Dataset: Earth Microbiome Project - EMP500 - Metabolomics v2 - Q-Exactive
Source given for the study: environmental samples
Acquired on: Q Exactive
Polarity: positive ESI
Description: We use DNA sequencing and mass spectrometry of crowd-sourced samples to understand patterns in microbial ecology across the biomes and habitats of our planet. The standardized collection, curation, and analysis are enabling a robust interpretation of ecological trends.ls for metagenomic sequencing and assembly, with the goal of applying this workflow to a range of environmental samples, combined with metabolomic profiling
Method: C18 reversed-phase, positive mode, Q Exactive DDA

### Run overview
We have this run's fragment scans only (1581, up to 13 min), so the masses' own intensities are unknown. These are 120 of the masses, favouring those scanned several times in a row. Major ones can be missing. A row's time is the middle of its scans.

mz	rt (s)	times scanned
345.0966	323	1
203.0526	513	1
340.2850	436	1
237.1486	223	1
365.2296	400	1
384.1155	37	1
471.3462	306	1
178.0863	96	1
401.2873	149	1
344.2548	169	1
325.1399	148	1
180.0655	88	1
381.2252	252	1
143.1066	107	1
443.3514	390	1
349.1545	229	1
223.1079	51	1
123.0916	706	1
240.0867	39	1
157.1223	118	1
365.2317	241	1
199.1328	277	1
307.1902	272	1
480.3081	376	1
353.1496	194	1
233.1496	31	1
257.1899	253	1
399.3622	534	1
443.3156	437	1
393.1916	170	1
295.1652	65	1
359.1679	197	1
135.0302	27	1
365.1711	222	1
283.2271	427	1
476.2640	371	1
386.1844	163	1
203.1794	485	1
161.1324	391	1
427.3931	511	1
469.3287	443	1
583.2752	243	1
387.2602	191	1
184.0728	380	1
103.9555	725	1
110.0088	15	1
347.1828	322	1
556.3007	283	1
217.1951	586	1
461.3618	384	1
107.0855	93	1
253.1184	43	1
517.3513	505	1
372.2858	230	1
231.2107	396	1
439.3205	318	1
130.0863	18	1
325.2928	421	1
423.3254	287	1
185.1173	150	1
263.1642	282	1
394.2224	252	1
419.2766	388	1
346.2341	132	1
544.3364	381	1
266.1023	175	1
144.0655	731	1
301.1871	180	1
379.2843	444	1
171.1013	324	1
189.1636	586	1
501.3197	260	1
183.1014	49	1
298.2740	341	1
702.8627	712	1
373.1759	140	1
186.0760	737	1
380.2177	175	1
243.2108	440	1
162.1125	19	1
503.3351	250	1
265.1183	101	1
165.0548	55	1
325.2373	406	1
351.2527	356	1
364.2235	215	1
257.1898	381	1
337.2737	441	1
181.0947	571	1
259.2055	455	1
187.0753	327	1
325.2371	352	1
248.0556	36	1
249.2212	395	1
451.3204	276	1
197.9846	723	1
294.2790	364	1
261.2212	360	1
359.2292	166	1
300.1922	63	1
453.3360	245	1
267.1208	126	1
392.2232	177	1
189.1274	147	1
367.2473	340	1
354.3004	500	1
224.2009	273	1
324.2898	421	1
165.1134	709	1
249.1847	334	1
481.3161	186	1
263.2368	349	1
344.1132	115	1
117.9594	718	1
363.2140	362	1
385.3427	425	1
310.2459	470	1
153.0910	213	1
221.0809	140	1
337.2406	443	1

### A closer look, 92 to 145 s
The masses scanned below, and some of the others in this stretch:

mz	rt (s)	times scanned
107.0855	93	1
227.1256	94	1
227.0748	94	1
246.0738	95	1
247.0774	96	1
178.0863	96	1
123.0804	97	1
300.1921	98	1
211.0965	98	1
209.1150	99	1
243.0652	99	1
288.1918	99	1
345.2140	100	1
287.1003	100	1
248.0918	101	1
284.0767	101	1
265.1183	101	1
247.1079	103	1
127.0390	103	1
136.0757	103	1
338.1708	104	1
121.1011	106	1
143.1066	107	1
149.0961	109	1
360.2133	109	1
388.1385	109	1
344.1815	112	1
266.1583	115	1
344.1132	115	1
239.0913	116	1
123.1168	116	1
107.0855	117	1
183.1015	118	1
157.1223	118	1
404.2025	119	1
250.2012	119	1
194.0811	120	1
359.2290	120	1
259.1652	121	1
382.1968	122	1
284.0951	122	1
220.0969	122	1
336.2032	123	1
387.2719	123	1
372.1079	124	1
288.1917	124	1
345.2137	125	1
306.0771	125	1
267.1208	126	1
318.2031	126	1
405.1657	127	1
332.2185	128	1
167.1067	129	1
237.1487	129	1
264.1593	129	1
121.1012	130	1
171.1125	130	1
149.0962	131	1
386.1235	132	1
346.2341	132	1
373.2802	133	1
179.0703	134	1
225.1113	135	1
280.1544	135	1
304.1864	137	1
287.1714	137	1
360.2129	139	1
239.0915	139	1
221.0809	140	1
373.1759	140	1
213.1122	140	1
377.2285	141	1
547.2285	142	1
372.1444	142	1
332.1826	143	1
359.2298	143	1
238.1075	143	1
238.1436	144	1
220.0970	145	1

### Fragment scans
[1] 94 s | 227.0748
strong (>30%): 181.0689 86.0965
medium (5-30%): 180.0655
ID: Mass differences fit CH2O2 to 181.0689.

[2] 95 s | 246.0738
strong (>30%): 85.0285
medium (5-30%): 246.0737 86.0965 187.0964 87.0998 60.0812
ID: Ion C11H13NNaO4+, likely [M+Na]+ of C11H13NO4; structure open. Class: Carboxylic acids and derivatives. Another ion of the same compound would help confirm this.
Assigned peaks:
  m/z 246.0737 C11H13NNaO4+ precursor
  m/z 85.0285 C4H5O2+
  m/z 60.0812 C3H10N+

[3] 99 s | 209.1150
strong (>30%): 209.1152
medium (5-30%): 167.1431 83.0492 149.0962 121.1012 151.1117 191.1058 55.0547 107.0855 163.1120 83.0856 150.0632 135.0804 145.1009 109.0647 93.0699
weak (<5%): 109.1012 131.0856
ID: Tentative composition C10H18NaO3+.
Assigned peaks:
  m/z 209.1152 C10H18NaO3+ precursor
  m/z 151.1117 C10H15O+
  m/z 149.0962 C10H13O+
  m/z 135.0804 C9H11O+
  m/z 131.0856 C10H11+
  m/z 109.1012 C8H13+
  m/z 109.0647 C7H9O+
  m/z 107.0855 C8H11+
  m/z 93.0699 C7H9+
  m/z 83.0856 C6H11+
  m/z 83.0492 C5H7O+
  m/z 55.0547 C4H7+

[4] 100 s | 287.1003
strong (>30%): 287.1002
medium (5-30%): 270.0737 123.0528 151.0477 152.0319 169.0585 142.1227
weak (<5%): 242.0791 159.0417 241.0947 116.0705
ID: [M+Na]+, C13H16N2O4, N=C(O)CCC(N=C(O)Cc1ccccc1)C(=O)O, Phenylacetylglutamine [level 2].
Assigned peaks:
  m/z 287.1002 C13H16N2NaO4+ precursor
  m/z 270.0737 C13H13NNaO4+
  m/z 169.0585 C5H10N2NaO3+
  m/z 152.0319 C5H7NNaO3+
  m/z 151.0477 C5H8N2NaO2+
  m/z 123.0528 C4H8N2NaO+

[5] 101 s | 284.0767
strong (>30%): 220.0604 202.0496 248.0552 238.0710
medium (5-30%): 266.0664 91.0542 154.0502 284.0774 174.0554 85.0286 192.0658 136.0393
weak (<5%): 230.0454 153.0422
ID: Ion C12H14NO7+, likely [M+H]+ of C12H13NO7; structure open.
Assigned peaks:
  m/z 284.0774 C12H14NO7+ precursor
  m/z 266.0664 C12H12NO6+
  m/z 248.0552 C12H10NO5+
  m/z 238.0710 C11H12NO5+
  m/z 230.0454 C12H8NO4+
  m/z 220.0604 C11H10NO4+
  m/z 202.0496 C11H8NO3+
  m/z 192.0658 C10H10NO3+
  m/z 174.0554 C10H8NO2+
  m/z 154.0502 C7H8NO3+
  m/z 136.0393 C7H6NO2+
  m/z 91.0542 C7H7+
  m/z 85.0286 C4H5O2+
Chance of each structure for C12H13NO7 [M+H]+:
  O=C(O)CCC(Nc1cc(C(=O)O)ccc1O)C(=O)O: 0.21
  O=C(O)CCC(Nc1c(O)cccc1C(=O)O)C(=O)O: 0.04
  something else: 0.75

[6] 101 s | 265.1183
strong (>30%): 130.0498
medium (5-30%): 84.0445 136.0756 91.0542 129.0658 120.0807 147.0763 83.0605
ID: Appears at about the same time as scan 4, and the two masses fit one molecule, C13H16N2O4, as [M+Na]+ there and [M+H]+ here. Neutral formula C13H16N2O4 ([M+H]+); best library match Phenylacetylglutamine, SMILES N(=C(O)Cc1ccccc1)C(CCC(=N)O)C(=O)O.
Assigned peaks:
  m/z 147.0763 C5H11N2O3+
  m/z 136.0756 C8H10NO+ (*N=C(O)Cc1ccccc1)
  m/z 130.0498 C5H8NO3+ (*C(CCC(=N)O)C(=O)O)
  m/z 129.0658 C5H9N2O2+
  m/z 91.0542 C7H7+ benzyl/tropylium
  m/z 84.0445 C4H6NO+
  m/z 83.0605 C4H7N2+

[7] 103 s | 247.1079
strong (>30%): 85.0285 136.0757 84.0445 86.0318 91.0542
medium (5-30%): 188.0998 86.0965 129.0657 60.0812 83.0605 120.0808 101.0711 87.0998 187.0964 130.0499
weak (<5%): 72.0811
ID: Ion formula C13H15N2O3+; adduct and structure open.
Assigned peaks:
  m/z 136.0757 C8H10NO+
  m/z 130.0499 C5H8NO3+
  m/z 129.0657 C5H9N2O2+
  m/z 120.0808 C8H10N+
  m/z 101.0711 C4H9N2O+
  m/z 91.0542 C7H7+
  m/z 85.0285 C4H5O2+
  m/z 84.0445 C4H6NO+
  m/z 83.0605 C4H7N2+
  m/z 72.0811 C4H10N+
  m/z 60.0812 C3H10N+

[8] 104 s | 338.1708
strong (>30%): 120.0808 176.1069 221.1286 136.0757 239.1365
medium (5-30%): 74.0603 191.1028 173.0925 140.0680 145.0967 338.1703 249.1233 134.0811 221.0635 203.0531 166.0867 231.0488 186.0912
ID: Ion C16H24N3O5+, likely [M+H]+ of C16H23N3O5; structure open.
Assigned peaks:
  m/z 338.1703 C16H24N3O5+ precursor
  m/z 249.1233 C13H17N2O3+
  m/z 221.1286 C12H17N2O2+
  m/z 191.1028 C7H15N2O4+
  m/z 186.0912 C12H12NO+
  m/z 176.1069 C11H14NO+
  m/z 173.0925 C7H13N2O3+
  m/z 166.0867 C9H12NO2+
  m/z 145.0967 C6H13N2O2+
  m/z 136.0757 C8H10NO+
  m/z 134.0811 C5H12NO3+
  m/z 120.0808 C8H10N+
  m/z 74.0603 C3H8NO+
Chance of each structure for C16H23N3O5 [M+H]+:
  Phe-Thr-Ala, CC(NC(=O)C(NC(=O)C(N)Cc1ccccc1)C(C)O)C(=O)O: 0.15
  Thr-Phe-Ala, CC(NC(=O)C(Cc1ccccc1)NC(=O)C(N)C(C)O)C(=O)O: 0.06
  something else: 0.79

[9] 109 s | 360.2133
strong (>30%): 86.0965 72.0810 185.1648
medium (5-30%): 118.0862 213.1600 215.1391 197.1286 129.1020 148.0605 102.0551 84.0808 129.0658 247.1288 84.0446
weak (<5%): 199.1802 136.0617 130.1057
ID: Ion C16H30N3O6+, likely [M+H]+ of C16H29N3O6; structure open.
Assigned peaks:
  m/z 247.1288 C10H19N2O5+
  m/z 215.1391 C10H19N2O3+
  m/z 213.1600 C11H21N2O2+
  m/z 199.1802 C11H23N2O+
  m/z 197.1286 C10H17N2O2+
  m/z 185.1648 C10H21N2O+
  m/z 148.0605 C5H10NO4+
  m/z 129.1020 C6H13N2O+
  m/z 129.0658 C5H9N2O2+
  m/z 118.0862 C5H12NO2+
  m/z 102.0551 C4H8NO2+
  m/z 86.0965 C5H12N+
  m/z 84.0808 C5H10N+
  m/z 84.0446 C4H6NO+
  m/z 72.0810 C4H10N+
Chance of each structure for C16H29N3O6 [M+H]+:
  Ile-Val-Glu, CCC(C)C(N)C(=O)NC(C(=O)NC(CCC(=O)O)C(=O)O)C(C)C: 0.48
  Leu-Val-Glu, CC(C)CC(N)C(=O)NC(C(=O)NC(CCC(=O)O)C(=O)O)C(C)C: 0.06
  Val-Ile-Glu, CCC(C)C(NC(=O)C(N)C(C)C)C(=O)NC(CCC(=O)O)C(=O)O: 0.04
  something else: 0.42

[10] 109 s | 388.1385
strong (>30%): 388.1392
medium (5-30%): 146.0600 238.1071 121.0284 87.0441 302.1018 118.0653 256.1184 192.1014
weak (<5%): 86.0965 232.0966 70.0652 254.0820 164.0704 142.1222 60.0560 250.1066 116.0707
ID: Candidate ion formulas, none certain: C20H22NO7+, score 0.83. Under C20H22NO7+: assigned product ions: 302.1018 C16H16NO5+, 256.1184 C12H18NO5+, 254.0820 C15H12NO3+, 250.1066 C13H16NO4+, 238.1071 C12H16NO4+, 232.0966 C13H14NO3+, 192.1014 C11H14NO2+, 164.0704 C9H10NO2+, 146.0600 C9H8NO+, 142.1222 C8H16NO+, 121.0284 C7H5O2+, 118.0653 C8H8N+, 116.0707 C5H10NO2+, 87.0441 C4H7O2+, 86.0965 C5H12N+, 70.0652 C4H8N+.

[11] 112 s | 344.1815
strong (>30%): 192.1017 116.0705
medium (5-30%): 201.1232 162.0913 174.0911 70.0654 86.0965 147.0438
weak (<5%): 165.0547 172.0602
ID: Ion C15H26N3O6+, likely [M+H]+ of C15H25N3O6; structure open.
Assigned peaks:
  m/z 201.1232 C9H17N2O3+
  m/z 192.1017 C11H14NO2+
  m/z 174.0911 C11H12NO+
  m/z 172.0602 C7H10NO4+
  m/z 165.0547 C9H9O3+
  m/z 162.0913 C10H12NO+
  m/z 147.0438 C9H7O2+
  m/z 116.0705 C5H10NO2+
  m/z 86.0965 C5H12N+
  m/z 70.0654 C4H8N+
Chance of each structure for C15H25N3O6 [M+H]+:
  Asp-Ile-Pro, CCC(C)C(NC(=O)C(N)CC(=O)O)C(=O)N1CCCC1C(=O)O: 0.22
  Asp-Leu-Pro, CC(C)CC(NC(=O)C(N)CC(=O)O)C(=O)N1CCCC1C(=O)O: 0.11
  something else: 0.67

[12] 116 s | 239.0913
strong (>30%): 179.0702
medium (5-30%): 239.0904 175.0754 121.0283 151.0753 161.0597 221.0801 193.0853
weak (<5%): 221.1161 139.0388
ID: Ion C12H15O5+, likely [M+H]+ of C12H14O5; structure open.
Assigned peaks:
  m/z 239.0904 C12H15O5+ precursor
  m/z 221.0801 C12H13O4+
  m/z 193.0853 C11H13O3+
  m/z 179.0702 C10H11O3+
  m/z 175.0754 C11H11O2+
  m/z 161.0597 C10H9O2+
  m/z 151.0753 C9H11O2+
  m/z 139.0388 C7H7O3+
  m/z 121.0283 C7H5O2+

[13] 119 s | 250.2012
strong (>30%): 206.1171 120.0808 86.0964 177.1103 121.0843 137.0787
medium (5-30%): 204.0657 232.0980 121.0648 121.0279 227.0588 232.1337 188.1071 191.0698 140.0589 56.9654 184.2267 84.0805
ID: Tentative composition C12H28NO4+. This spectrum alone may not be enough to confirm it.

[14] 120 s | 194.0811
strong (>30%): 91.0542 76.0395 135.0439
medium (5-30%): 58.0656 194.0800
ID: C10H11NO3, seen as [M+H]+; assigned to Phenylacetylglycine, O=C(O)CNC(=O)Cc1ccccc1. Class: Carboxylic acids and derivatives.
Assigned peaks:
  m/z 194.0800 C10H12NO3+ precursor
  m/z 135.0439 C8H7O2+
  m/z 91.0542 C7H7+ benzyl/tropylium
  m/z 76.0395 C2H6NO2+
  m/z 58.0656 C3H8N+
Chance of each structure for C10H11NO3 [M+H]+:
  Phenylacetylglycine, O=C(O)CNC(=O)Cc1ccccc1: 0.92
  something else: 0.08

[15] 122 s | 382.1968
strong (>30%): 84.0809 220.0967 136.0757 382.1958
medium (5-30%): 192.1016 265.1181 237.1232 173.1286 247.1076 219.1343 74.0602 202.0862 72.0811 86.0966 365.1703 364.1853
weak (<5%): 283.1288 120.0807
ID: Ion C18H28N3O6+, likely [M+H]+ of C18H27N3O6; structure open.
Assigned peaks:
  m/z 382.1958 C18H28N3O6+ precursor
  m/z 365.1703 C18H25N2O6+
  m/z 283.1288 C13H19N2O5+
  m/z 265.1181 C13H17N2O4+
  m/z 247.1076 C13H15N2O3+
  m/z 237.1232 C12H17N2O3+
  m/z 220.0967 C12H14NO3+
  m/z 219.1343 C9H19N2O4+
  m/z 202.0862 C12H12NO2+
  m/z 192.1016 C11H14NO2+
  m/z 173.1286 C8H17N2O2+
  m/z 136.0757 C8H10NO+
  m/z 120.0807 C8H10N+
  m/z 86.0966 C5H12N+
  m/z 84.0809 C5H10N+
  m/z 74.0602 C3H8NO+
  m/z 72.0811 C4H10N+
Chance of each structure for C18H27N3O6 [M+H]+:
  Tyr-Thr-Val, CC(C)C(NC(=O)C(NC(=O)C(N)Cc1ccc(O)cc1)C(C)O)C(=O)O: 0.45
  Thr-Tyr-Val, CC(C)C(NC(=O)C(Cc1ccc(O)cc1)NC(=O)C(N)C(C)O)C(=O)O: 0.04
  something else: 0.51

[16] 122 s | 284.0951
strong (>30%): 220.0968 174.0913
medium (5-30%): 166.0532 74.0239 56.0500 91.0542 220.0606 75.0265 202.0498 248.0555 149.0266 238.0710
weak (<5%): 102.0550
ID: Ion C13H18NO4S+, likely [M+H]+ of C13H17NO4S; structure open.
Assigned peaks:
  m/z 220.0968 C12H14NO3+
  m/z 220.0606 C11H10NO4+
  m/z 202.0498 C11H8NO3+
  m/z 174.0913 C11H12NO+
  m/z 166.0532 C5H12NO3S+
  m/z 149.0266 C5H9O3S+
  m/z 102.0550 C4H8NO2+
  m/z 91.0542 C7H7+
  m/z 74.0239 C2H4NO2+
  m/z 56.0500 C3H6N+
Chance of each structure for C13H17NO4S [M+H]+:
  4-methylsulfinyl-2-[(2-phenylacetyl)amino]butanoic acid, CS(=O)CCC(NC(=O)Cc1ccccc1)C(=O)O (in silico): 0.22
  something else: 0.78

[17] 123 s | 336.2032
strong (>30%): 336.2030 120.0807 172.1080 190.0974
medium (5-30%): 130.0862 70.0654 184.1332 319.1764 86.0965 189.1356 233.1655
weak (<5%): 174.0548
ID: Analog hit: 2-(2-amino-3-phenylpropanamido)-5-carbamimidamidopentanoic acid | N=C(N)NCCCC(NC(=O)C(N)Cc1ccccc1)C(=O)O | [M+H]+ | delta +14.0157 | +CH2. That gives C16H25N5O3 ([M+H]+). Most simply one more CH2 (methylated form or homolog), position undetermined. The scaffold is a hypothesis.
Assigned peaks:
  m/z 336.2030 C16H26N5O3+ precursor
  m/z 319.1764 C16H23N4O3+
  m/z 190.0974 C10H12N3O+
  m/z 172.1080 C7H14N3O2+
  m/z 130.0862 C6H12NO2+
  m/z 120.0807 C8H10N+
  m/z 86.0965 C5H12N+
  m/z 70.0654 C4H8N+

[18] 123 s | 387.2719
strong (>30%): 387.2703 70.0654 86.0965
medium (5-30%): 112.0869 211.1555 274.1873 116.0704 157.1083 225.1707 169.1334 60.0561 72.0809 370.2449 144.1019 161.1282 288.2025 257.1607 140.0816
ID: Ion C17H35N6O4+, likely [M+H]+ of C17H34N6O4; structure open.
Assigned peaks:
  m/z 387.2703 C17H35N6O4+ precursor
  m/z 370.2449 C17H32N5O4+
  m/z 288.2025 C12H26N5O3+
  m/z 274.1873 C11H24N5O3+
  m/z 257.1607 C11H21N4O3+
  m/z 225.1707 C11H21N4O+
  m/z 211.1555 C10H19N4O+
  m/z 169.1334 C9H17N2O+
  m/z 161.1282 C7H17N2O2+
  m/z 157.1083 C6H13N4O+
  m/z 144.1019 C7H14NO2+
  m/z 140.0816 C6H10N3O+
  m/z 116.0704 C5H10NO2+
  m/z 112.0869 C5H10N3+
  m/z 86.0965 C5H12N+
  m/z 72.0809 C4H10N+
  m/z 70.0654 C4H8N+

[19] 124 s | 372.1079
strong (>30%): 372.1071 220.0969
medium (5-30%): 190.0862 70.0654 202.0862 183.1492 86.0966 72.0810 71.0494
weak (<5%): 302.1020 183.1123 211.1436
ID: Tentative composition C19H18NO7+.
Assigned peaks:
  m/z 372.1071 C19H18NO7+ precursor
  m/z 302.1020 C16H16NO5+
  m/z 220.0969 C12H14NO3+
  m/z 202.0862 C12H12NO2+
  m/z 190.0862 C11H12NO2+
  m/z 72.0810 C4H10N+
  m/z 71.0494 C4H7O+
  m/z 70.0654 C4H8N+

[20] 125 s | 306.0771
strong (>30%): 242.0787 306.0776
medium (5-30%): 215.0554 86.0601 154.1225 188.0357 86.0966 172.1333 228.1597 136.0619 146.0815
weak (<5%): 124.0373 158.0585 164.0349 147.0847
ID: Appears at about the same time as scan 16, and together they fit one molecule, C13H17NO4S, as [M+H]+ there and [M+Na]+ here. So this ion is probably C13H17NNaO4S+.
Assigned peaks:
  m/z 306.0776 C13H17NNaO4S+ precursor
  m/z 242.0787 C12H13NNaO3+
  m/z 215.0554 C10H10NNaO3+•
  m/z 188.0357 C5H11NNaO3S+
  m/z 164.0349 C8H6NO3+
  m/z 158.0585 C8H9NNaO+
  m/z 154.1225 C9H16NO+
  m/z 147.0847 C7H15OS+
  m/z 146.0815 C6H12NO3+
  m/z 124.0373 C4H7NNaO2+
  m/z 86.0966 C5H12N+
  m/z 86.0601 C4H8NO+

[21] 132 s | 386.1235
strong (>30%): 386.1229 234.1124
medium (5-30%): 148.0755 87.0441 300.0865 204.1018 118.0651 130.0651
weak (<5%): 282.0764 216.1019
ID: Level 4: C20H20NO7+.
Assigned peaks:
  m/z 386.1229 C20H20NO7+ precursor
  m/z 300.0865 C16H14NO5+
  m/z 282.0764 C16H12NO4+
  m/z 234.1124 C13H16NO3+
  m/z 216.1019 C13H14NO2+
  m/z 204.1018 C12H14NO2+
  m/z 148.0755 C9H10NO+
  m/z 130.0651 C9H8N+
  m/z 118.0651 C8H8N+
  m/z 87.0441 C4H7O2+

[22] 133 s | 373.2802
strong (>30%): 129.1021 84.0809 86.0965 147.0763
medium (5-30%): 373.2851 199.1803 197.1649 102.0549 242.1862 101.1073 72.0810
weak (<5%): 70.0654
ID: [M+H]+ of C18H36N4O4; a weak lead is Leu-Lys-Leu, CC(C)CC(N)C(=O)NC(CCCCN)C(=O)NC(CC(C)C)C(=O)O or something close to it.
Assigned peaks:
  m/z 373.2851 C18H37N4O4+ precursor
  m/z 242.1862 C12H24N3O2+
  m/z 199.1803 C11H23N2O+
  m/z 197.1649 C11H21N2O+
  m/z 147.0763 C5H11N2O3+
  m/z 129.1021 C6H13N2O+
  m/z 102.0549 C4H8NO2+
  m/z 101.1073 C5H13N2+
  m/z 86.0965 C5H12N+
  m/z 84.0809 C5H10N+
  m/z 72.0810 C4H10N+
  m/z 70.0654 C4H8N+

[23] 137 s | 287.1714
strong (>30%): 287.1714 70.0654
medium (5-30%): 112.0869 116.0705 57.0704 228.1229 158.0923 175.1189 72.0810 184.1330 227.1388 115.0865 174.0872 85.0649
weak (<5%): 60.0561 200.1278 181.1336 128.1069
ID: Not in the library, but it fragments like Arg-C5:0 (CCCCC(=O)NC(CCCNC(=N)N)C(=O)O) offset by +27.9949 = +CO. Likely C12H22N4O4, observed as [M+H]+. Treat the relationship as a lead only.
Assigned peaks:
  m/z 287.1714 C12H23N4O4+ precursor
  m/z 228.1229 C11H18NO4+
  m/z 227.1388 C11H19N2O3+
  m/z 200.1278 C10H18NO3+
  m/z 184.1330 C10H18NO2+
  m/z 181.1336 C10H17N2O+
  m/z 175.1189 C6H15N4O2+
  m/z 158.0923 C6H12N3O2+
  m/z 116.0705 C5H10NO2+
  m/z 115.0865 C5H11N2O+
  m/z 112.0869 C5H10N3+
  m/z 85.0649 C5H9O+
  m/z 72.0810 C4H10N+
  m/z 70.0654 C4H8N+
  m/z 57.0704 C4H9+

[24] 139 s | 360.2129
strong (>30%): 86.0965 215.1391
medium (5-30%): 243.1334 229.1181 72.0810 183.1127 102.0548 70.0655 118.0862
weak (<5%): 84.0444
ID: Ion C16H30N3O6+, likely [M+H]+ of C16H29N3O6; structure open.
Assigned peaks:
  m/z 243.1334 C11H19N2O4+
  m/z 229.1181 C10H17N2O4+
  m/z 215.1391 C10H19N2O3+
  m/z 183.1127 C9H15N2O2+
  m/z 118.0862 C5H12NO2+
  m/z 102.0548 C4H8NO2+
  m/z 86.0965 C5H12N+
  m/z 84.0444 C4H6NO+
  m/z 72.0810 C4H10N+
  m/z 70.0655 C4H8N+
Chance of each structure for C16H29N3O6 [M+H]+:
  Ile-Glu-Val, CCC(C)C(N)C(=O)NC(CCC(=O)O)C(=O)NC(C(=O)O)C(C)C: 0.43
  Leu-Glu-Val, CC(C)CC(N)C(=O)NC(CCC(=O)O)C(=O)NC(C(=O)O)C(C)C: 0.09
  something else: 0.48

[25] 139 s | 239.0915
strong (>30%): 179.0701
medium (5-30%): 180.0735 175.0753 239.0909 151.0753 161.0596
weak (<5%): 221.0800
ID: Ion C12H15O5+, likely [M+H]+ of C12H14O5; structure open.
Assigned peaks:
  m/z 239.0909 C12H15O5+ precursor
  m/z 221.0800 C12H13O4+
  m/z 179.0701 C10H11O3+
  m/z 175.0753 C11H11O2+
  m/z 161.0596 C10H9O2+
  m/z 151.0753 C9H11O2+

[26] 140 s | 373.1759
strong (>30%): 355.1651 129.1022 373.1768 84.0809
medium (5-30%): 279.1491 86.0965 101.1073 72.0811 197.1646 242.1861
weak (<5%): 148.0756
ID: Ion C20H25N2O5+, likely [M+H]+ of C20H24N2O5; structure open.
Assigned peaks:
  m/z 373.1768 C20H25N2O5+ precursor
  m/z 355.1651 C20H23N2O4+
  m/z 279.1491 C18H19N2O+
  m/z 148.0756 C9H10NO+
  m/z 129.1022 C6H13N2O+
  m/z 101.1073 C5H13N2+
  m/z 86.0965 C5H12N+
  m/z 84.0809 C5H10N+
  m/z 72.0811 C4H10N+

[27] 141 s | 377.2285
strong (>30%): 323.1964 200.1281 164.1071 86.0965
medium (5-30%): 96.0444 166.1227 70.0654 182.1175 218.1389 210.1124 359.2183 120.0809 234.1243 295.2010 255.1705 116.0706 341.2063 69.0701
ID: Ion C17H33N2O7+, likely [M+H]+ of C17H32N2O7; structure open.
Assigned peaks:
  m/z 359.2183 C17H31N2O6+
  m/z 341.2063 C17H29N2O5+
  m/z 323.1964 C17H27N2O4+
  m/z 295.2010 C16H27N2O3+
  m/z 255.1705 C13H23N2O3+
  m/z 218.1389 C10H20NO4+
  m/z 200.1281 C10H18NO3+
  m/z 182.1175 C10H16NO2+
  m/z 166.1227 C10H16NO+
  m/z 164.1071 C10H14NO+
  m/z 120.0809 C8H10N+
  m/z 116.0706 C5H10NO2+
  m/z 96.0444 C5H6NO+
  m/z 86.0965 C5H12N+
  m/z 70.0654 C4H8N+
  m/z 69.0701 C5H9+

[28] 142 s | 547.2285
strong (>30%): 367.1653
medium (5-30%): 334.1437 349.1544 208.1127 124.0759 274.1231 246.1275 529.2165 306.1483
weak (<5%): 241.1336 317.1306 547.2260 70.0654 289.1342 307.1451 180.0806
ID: Ion C27H35N2O10+, likely [M+H]+ of C27H34N2O10; structure open.
Assigned peaks:
  m/z 547.2260 C27H35N2O10+ precursor
  m/z 529.2165 C27H33N2O9+
  m/z 367.1653 C21H23N2O4+
  m/z 349.1544 C21H21N2O3+
  m/z 334.1437 C21H20NO3+
  m/z 306.1483 C20H20NO2+
  m/z 289.1342 C19H17N2O+
  m/z 274.1231 C19H16NO+
  m/z 246.1275 C18H16N+
  m/z 241.1336 C15H17N2O+
  m/z 208.1127 C15H14N+
  m/z 180.0806 C13H10N+
  m/z 124.0759 C7H10NO+
  m/z 70.0654 C4H8N+

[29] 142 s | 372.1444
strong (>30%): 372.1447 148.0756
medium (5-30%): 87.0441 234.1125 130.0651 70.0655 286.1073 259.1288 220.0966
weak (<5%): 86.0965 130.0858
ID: Tentative composition C20H22NO6+. Another ion of the same compound would help confirm this.
Assigned peaks:
  m/z 372.1447 C20H22NO6+ precursor
  m/z 286.1073 C16H16NO4+
  m/z 234.1125 C13H16NO3+
  m/z 220.0966 C12H14NO3+
  m/z 148.0756 C9H10NO+
  m/z 130.0858 C6H12NO2+
  m/z 130.0651 C9H8N+
  m/z 87.0441 C4H7O2+
  m/z 86.0965 C5H12N+
  m/z 70.0655 C4H8N+

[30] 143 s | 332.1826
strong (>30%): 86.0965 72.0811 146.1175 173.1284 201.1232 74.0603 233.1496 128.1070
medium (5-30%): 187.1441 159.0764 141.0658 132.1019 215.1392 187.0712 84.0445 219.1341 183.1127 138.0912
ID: Tentative composition C14H26N3O6+.
Assigned peaks:
  m/z 233.1496 C10H21N2O4+
  m/z 219.1341 C9H19N2O4+
  m/z 215.1392 C10H19N2O3+
  m/z 201.1232 C9H17N2O3+
  m/z 187.1441 C9H19N2O2+
  m/z 187.0712 C7H11N2O4+
  m/z 183.1127 C9H15N2O2+
  m/z 173.1284 C8H17N2O2+
  m/z 159.0764 C6H11N2O3+
  m/z 146.1175 C7H16NO2+
  m/z 141.0658 C6H9N2O2+
  m/z 138.0912 C8H12NO+
  m/z 132.1019 C6H14NO2+
  m/z 128.1070 C7H14NO+
  m/z 86.0965 C5H12N+
  m/z 84.0445 C4H6NO+
  m/z 74.0603 C3H8NO+
  m/z 72.0811 C4H10N+

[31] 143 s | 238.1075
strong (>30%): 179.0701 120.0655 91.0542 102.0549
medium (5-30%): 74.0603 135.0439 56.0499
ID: Tentatively phenylacetylthreonine, CC(O)C(NC(=O)Cc1ccccc1)C(=O)O (C12H15NO4, [M+H]+).
Assigned peaks:
  m/z 179.0701 C10H11O3+
  m/z 135.0439 C8H7O2+
  m/z 120.0655 C4H10NO3+
  m/z 102.0549 C4H8NO2+
  m/z 91.0542 C7H7+
  m/z 74.0603 C3H8NO+
  m/z 56.0499 C3H6N+
Chance of each structure for C12H15NO4 [M+H]+:
  phenylacetylthreonine, CC(O)C(NC(=O)Cc1ccccc1)C(=O)O: 0.62
  something else: 0.38

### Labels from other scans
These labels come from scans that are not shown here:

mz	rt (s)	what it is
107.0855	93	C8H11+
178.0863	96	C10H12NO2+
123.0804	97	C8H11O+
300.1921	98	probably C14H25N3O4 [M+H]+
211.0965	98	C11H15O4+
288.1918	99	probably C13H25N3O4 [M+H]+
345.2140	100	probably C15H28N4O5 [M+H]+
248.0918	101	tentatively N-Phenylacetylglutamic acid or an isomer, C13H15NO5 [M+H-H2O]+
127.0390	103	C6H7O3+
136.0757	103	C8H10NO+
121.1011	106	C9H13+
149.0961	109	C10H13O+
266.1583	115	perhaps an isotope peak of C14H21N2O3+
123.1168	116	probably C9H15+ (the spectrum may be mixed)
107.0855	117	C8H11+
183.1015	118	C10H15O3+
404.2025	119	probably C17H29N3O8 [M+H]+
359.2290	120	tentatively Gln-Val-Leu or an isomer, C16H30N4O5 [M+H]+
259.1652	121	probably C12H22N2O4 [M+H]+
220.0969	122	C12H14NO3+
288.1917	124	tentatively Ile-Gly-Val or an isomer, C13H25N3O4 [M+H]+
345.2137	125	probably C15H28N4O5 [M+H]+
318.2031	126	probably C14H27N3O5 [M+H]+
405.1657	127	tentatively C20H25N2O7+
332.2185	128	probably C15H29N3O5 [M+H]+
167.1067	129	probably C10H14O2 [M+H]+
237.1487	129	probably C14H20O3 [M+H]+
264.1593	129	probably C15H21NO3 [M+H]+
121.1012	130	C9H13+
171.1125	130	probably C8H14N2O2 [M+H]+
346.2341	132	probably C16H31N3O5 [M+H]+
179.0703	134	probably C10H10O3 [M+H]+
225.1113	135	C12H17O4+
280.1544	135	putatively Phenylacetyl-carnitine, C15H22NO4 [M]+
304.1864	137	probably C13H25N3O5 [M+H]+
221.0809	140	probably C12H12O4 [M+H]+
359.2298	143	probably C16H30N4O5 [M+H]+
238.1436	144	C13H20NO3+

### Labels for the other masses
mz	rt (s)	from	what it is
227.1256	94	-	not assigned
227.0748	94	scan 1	not assigned
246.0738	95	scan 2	probably C11H13NO4 [M+Na]+
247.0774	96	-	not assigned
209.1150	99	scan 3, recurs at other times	tentatively C10H18NaO3+ (perhaps background, or a peak's tail)
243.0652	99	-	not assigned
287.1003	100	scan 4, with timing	probably [M+Na]+ of the molecule that gives 265.1183 (putatively Phenylacetylglutamine)
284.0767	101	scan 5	probably C12H13NO7 [M+H]+
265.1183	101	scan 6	putatively Phenylacetylglutamine, C13H16N2O4 [M+H]+
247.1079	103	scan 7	C13H15N2O3+
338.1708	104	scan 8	probably C16H23N3O5 [M+H]+
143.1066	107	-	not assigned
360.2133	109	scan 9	probably C16H29N3O6 [M+H]+
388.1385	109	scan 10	not assigned
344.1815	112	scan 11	probably C15H25N3O6 [M+H]+
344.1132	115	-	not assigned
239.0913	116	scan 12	probably C12H14O5 [M+H]+
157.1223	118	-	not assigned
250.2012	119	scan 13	tentatively C12H28NO4+
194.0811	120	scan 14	Phenylacetylglycine, C10H11NO3 [M+H]+
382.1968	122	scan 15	probably C18H27N3O6 [M+H]+
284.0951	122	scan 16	probably C13H17NO4S [M+H]+
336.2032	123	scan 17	probably C16H25N5O3 [M+H]+
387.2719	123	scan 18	probably C17H34N6O4 [M+H]+
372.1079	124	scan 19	tentatively C19H18NO7+
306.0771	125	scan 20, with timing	probably [M+Na]+ of the molecule that gives 284.0951 (C13H17NO4S)
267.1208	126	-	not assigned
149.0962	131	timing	probably [M+H-H2O]+ of the molecule that gives 167.1067 (C10H14O2)
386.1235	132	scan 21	C20H20NO7+
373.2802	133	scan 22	tentatively Leu-Lys-Leu or an isomer, C18H36N4O4 [M+H]+
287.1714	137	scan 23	probably C12H22N4O4 [M+H]+
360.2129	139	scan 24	probably C16H29N3O6 [M+H]+
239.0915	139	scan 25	probably C12H14O5 [M+H]+
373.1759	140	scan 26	probably C20H24N2O5 [M+H]+
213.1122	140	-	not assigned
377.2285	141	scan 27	probably C17H32N2O7 [M+H]+
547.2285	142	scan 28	probably C27H34N2O10 [M+H]+
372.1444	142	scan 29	tentatively C20H22NO6+
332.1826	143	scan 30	tentatively C14H26N3O6+
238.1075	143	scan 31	tentatively phenylacetylthreonine, C12H15NO4 [M+H]+
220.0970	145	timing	probably [M+H-H2O]+ of the molecule that gives 238.1075 (tentatively phenylacetylthreonine)

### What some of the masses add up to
- At 101 s, 2 masses probably come from one molecule, putatively Phenylacetylglutamine (C13H16N2O4): 265.1183 [M+H]+ and 287.1003 [M+Na]+.
- At 122 s, 2 masses probably come from one molecule, C13H17NO4S: 284.0951 [M+H]+ and 306.0771 [M+Na]+.
- At 129 s, 2 masses probably come from one molecule, C10H14O2: 167.1067 [M+H]+ and 149.0962 [M+H-H2O]+.
- At 143 s, 2 masses probably come from one molecule, tentatively phenylacetylthreonine (C12H15NO4): 238.1075 [M+H]+ and 220.0970 [M+H-H2O]+.